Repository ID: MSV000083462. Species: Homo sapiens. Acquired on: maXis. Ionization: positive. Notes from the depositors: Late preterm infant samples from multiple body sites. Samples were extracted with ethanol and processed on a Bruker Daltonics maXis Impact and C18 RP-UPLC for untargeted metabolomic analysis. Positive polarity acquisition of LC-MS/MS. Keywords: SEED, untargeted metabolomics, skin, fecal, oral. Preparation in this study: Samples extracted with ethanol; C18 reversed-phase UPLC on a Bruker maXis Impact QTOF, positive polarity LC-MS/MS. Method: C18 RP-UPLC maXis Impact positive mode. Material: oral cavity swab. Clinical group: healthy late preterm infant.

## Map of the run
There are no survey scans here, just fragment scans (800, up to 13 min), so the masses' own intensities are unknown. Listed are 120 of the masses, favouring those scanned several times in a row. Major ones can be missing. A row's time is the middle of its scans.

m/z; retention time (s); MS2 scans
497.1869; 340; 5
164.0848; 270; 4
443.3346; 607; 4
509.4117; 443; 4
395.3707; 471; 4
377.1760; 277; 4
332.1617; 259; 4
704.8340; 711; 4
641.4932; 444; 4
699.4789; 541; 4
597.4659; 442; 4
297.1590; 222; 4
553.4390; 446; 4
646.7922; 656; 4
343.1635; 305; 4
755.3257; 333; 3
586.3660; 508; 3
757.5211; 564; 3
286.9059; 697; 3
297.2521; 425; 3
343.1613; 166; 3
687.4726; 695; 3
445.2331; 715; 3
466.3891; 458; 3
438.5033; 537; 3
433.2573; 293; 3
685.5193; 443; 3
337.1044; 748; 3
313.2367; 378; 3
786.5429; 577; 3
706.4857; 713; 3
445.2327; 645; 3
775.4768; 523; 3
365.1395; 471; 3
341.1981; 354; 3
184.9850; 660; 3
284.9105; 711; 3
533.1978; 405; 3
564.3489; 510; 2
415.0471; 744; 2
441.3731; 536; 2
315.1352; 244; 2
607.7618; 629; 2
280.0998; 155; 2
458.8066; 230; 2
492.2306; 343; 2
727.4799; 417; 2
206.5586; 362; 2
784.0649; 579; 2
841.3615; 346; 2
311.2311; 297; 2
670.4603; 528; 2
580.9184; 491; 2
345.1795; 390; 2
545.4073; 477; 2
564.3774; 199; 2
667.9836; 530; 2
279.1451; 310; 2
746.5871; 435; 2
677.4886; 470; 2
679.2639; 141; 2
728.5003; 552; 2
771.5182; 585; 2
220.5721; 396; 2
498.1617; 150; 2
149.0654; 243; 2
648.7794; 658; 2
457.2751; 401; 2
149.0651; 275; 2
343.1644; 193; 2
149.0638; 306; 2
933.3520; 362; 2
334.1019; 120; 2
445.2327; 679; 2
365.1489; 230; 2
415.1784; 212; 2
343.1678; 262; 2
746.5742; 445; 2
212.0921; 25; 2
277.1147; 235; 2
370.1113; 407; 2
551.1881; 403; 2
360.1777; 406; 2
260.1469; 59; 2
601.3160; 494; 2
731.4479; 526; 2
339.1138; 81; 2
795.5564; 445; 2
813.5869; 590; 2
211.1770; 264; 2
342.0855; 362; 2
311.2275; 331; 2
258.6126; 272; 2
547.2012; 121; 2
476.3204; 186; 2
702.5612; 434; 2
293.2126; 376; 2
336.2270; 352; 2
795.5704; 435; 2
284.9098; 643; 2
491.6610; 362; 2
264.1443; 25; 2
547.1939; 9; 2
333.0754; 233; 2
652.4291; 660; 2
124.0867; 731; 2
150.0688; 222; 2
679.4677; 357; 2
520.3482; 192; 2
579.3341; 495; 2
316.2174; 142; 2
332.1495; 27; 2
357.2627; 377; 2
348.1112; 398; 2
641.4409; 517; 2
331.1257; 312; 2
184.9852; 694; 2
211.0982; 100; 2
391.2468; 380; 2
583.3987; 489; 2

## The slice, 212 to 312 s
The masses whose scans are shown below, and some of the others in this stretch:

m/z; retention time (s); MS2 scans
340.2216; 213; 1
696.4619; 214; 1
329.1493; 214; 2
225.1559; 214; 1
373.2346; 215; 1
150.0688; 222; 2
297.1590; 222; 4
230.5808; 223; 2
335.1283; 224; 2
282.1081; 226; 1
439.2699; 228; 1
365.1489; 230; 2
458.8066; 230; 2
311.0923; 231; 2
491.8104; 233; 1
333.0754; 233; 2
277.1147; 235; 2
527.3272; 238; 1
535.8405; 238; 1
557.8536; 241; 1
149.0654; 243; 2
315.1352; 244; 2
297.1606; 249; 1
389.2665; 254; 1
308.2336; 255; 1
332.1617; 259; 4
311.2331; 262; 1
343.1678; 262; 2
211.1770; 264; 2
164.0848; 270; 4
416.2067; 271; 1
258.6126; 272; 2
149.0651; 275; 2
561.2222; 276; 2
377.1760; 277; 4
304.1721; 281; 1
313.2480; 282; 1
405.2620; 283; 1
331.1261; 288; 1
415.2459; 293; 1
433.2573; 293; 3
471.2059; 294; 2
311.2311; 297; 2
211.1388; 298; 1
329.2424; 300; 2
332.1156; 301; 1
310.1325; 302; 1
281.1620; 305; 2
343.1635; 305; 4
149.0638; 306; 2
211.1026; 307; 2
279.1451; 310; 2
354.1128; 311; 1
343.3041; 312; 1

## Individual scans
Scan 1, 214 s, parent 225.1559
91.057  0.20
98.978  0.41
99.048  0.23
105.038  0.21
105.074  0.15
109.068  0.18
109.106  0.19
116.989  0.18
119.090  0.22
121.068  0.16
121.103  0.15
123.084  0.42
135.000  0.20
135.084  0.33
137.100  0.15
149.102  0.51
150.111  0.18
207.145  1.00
Mass differences fit H2O to 207.145. By mass alone: 150.111 C6H16NO3+. Formula: undetermined. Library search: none.

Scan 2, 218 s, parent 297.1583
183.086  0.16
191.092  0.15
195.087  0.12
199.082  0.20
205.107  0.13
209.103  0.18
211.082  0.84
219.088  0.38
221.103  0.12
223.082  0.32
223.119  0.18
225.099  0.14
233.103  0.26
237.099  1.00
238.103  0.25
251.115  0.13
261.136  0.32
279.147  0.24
Mass differences fit H2O to 279.147, 2 H2O to 261.136, C2H6O to 251.115. Ion formula probably C18H21N2O2+. This scan alone may not settle the call. Some main peaks are unassigned, so the spectrum may be mixed.

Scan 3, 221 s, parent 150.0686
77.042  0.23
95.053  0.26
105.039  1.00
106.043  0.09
Tentative formulas, best first: C4H12N3OS+, score 0.11. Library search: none.

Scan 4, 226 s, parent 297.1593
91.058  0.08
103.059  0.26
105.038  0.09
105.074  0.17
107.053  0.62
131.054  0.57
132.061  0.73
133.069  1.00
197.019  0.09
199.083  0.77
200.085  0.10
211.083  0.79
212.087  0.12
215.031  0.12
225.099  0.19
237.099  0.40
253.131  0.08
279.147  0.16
Mass differences fit H2O to 279.147. Ion formula probably C18H21N2O2+. This scan alone may not settle the call. Some main peaks are unassigned, so the spectrum may be mixed.

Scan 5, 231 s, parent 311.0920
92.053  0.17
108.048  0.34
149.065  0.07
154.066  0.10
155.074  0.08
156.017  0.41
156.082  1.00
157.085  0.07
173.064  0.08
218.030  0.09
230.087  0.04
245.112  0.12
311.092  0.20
Formula: undetermined. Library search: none.

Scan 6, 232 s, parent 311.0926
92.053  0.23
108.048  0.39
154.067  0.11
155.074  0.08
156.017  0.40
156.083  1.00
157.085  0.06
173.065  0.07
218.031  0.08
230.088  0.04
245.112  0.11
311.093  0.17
Formula: undetermined. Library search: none.

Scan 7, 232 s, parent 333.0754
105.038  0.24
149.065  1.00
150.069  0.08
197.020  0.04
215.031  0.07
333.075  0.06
Tentative formulas, best first: C12H17N2O7S+, score 0.45. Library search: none.

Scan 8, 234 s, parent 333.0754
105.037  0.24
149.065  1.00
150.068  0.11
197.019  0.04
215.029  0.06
Tentative formulas, best first: C12H17N2O7S+, score 0.34. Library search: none.

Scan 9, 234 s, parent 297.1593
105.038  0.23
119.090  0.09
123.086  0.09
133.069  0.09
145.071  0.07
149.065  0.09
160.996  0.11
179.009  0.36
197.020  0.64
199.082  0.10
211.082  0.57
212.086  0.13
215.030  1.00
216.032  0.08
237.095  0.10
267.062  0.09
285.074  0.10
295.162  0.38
Ion formula probably C18H21N2O2+. This scan alone may not settle the call. Some main peaks are unassigned, so the spectrum may be mixed.

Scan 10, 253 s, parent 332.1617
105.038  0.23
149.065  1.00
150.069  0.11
Ion formula C16H27ClNO4+; adduct and structure open. This scan alone may not settle the call. Some main peaks are unassigned, so the spectrum may be mixed.

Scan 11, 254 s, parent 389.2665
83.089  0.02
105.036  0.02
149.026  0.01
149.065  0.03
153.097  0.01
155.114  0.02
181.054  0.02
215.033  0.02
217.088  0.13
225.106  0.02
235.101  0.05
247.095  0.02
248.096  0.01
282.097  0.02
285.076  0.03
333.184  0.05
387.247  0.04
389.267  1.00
Ion formula probably C24H37O4+.

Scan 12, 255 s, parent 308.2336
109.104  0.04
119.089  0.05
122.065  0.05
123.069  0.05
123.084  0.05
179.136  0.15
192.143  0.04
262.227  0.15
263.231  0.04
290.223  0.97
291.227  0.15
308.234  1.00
Mass differences fit H2O to 290.223, CH2O2 to 262.227. Tentative formulas, best first: C17H30N3O2+, score 0.55. If right, neutral C17H29N3O2, [M+H]+. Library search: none.

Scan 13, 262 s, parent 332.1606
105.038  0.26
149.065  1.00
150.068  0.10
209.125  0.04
Ion formula probably C16H27ClNO4+. This scan alone may not settle the call. Some main peaks are unassigned, so the spectrum may be mixed.

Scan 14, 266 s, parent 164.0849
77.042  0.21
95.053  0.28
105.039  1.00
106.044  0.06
Tentative formulas, best first: C5H14N3OS+, score 0.43. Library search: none.

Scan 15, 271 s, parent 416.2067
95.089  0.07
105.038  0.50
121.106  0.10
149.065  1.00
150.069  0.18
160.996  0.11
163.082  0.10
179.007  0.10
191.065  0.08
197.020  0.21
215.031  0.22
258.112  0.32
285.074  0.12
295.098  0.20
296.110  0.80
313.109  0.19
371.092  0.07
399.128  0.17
Ion formula probably C23H30NO6+. This ion alone may not settle the call. Some main peaks are unassigned, so the spectrum may be mixed.

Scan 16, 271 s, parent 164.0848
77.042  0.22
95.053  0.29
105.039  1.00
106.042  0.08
Tentative formulas, best first: C5H14N3OS+, score 0.39. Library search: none.

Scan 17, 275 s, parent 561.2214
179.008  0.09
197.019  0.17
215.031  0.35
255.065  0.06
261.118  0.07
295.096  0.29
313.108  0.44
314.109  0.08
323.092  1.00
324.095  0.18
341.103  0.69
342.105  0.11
Tentative formulas, best first: C31H33N2O8+, score 0.15. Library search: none.

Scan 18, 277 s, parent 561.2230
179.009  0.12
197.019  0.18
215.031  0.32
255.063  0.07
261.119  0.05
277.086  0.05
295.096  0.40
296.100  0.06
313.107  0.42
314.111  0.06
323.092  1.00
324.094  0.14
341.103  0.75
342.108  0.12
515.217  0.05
Tentative formulas, best first: C31H33N2O8+, score 0.24. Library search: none.

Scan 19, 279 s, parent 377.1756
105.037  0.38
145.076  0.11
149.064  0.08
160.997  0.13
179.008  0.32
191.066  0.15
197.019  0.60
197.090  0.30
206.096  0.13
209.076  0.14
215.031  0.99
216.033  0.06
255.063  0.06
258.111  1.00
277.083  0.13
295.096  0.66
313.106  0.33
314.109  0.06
Tentative formulas, best first: C16H29N2O6S+, score 0.10. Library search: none.

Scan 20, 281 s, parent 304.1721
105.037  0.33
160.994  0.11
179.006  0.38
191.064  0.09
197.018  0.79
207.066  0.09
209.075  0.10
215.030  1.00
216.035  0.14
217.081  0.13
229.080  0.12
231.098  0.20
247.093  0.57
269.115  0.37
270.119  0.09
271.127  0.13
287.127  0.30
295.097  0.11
Formula: undetermined. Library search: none.

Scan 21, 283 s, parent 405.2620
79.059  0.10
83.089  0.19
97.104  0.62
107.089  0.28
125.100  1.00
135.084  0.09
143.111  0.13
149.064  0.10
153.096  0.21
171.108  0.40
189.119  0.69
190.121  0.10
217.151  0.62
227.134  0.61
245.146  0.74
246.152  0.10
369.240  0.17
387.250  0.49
Mass differences fit H2O to 387.250, 2 H2O to 369.240. Ion formula probably C24H37O5+. This scan alone may not settle the call. Some main peaks are unassigned, so the spectrum may be mixed.

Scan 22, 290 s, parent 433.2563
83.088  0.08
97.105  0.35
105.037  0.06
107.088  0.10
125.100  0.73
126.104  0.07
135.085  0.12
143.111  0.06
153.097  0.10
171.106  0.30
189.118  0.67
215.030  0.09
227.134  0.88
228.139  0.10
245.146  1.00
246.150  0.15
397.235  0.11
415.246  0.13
Mass differences fit H2O to 415.246, 2 H2O to 397.235. Formula: undetermined. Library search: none.

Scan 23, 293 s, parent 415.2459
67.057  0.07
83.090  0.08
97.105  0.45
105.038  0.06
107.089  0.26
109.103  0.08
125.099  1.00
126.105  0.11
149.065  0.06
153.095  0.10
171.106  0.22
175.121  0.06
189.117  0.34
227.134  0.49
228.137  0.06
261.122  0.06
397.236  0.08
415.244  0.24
Ion formula probably C23H36NaO5+. This ion alone may not settle the call. Some main peaks are unassigned, so the spectrum may be mixed.

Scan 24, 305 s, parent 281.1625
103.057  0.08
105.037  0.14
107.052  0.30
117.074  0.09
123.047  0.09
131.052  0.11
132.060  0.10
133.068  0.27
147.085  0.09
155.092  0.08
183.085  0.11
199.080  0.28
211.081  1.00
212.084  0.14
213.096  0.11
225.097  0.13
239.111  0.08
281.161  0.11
Ion formula probably C18H21N2O+. This scan alone may not settle the call. Some main peaks are unassigned, so the spectrum may be mixed.

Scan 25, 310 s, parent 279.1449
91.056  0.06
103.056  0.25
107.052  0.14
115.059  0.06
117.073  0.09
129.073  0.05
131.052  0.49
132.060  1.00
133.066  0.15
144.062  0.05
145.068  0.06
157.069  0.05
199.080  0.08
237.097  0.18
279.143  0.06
Mass differences fit C3H6 to 237.097. Tentative formulas, best first: C13H27O2S2+, score 0.29; C16H23O2S+, score 0.18. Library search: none.

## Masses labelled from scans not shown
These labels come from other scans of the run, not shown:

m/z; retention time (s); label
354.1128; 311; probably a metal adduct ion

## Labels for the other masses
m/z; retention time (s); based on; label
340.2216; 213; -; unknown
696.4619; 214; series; probably an ethoxylated polymer, in a series 44.026 Da apart in neutral mass
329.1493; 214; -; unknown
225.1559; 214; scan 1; unknown
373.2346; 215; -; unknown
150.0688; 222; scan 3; unknown
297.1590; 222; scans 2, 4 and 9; tentatively C18H21N2O2+ (the spectrum may be mixed)
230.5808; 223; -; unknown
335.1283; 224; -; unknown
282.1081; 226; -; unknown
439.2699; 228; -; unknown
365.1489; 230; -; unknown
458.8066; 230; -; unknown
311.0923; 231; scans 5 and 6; unknown
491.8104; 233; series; probably an ethoxylated polymer, in a series 44.026 Da apart in neutral mass
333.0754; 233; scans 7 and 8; unknown
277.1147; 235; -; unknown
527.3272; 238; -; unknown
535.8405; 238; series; probably an ethoxylated polymer, in a series 44.026 Da apart in neutral mass
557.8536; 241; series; probably an ethoxylated polymer, in a series 44.026 Da apart in neutral mass
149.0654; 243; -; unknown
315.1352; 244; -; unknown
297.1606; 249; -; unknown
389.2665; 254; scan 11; tentatively C24H37O4+
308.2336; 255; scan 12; unknown
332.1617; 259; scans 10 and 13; probably C16H27ClNO4+ (the spectrum may be mixed)
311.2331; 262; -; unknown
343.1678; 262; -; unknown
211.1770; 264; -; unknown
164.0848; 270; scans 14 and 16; unknown
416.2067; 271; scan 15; tentatively C23H30NO6+ (the spectrum may be mixed)
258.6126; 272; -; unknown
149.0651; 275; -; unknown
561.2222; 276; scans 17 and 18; unknown
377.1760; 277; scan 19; unknown
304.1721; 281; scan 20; unknown
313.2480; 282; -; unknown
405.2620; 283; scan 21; tentatively C24H37O5+ (the spectrum may be mixed)
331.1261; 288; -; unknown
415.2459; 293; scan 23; tentatively C23H36NaO5+ (the spectrum may be mixed)
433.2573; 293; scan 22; unknown
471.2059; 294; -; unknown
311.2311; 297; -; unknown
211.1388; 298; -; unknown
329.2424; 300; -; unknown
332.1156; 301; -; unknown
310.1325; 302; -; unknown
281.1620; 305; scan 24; tentatively C18H21N2O+ (the spectrum may be mixed)
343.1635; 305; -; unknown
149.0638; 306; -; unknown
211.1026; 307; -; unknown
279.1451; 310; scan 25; unknown
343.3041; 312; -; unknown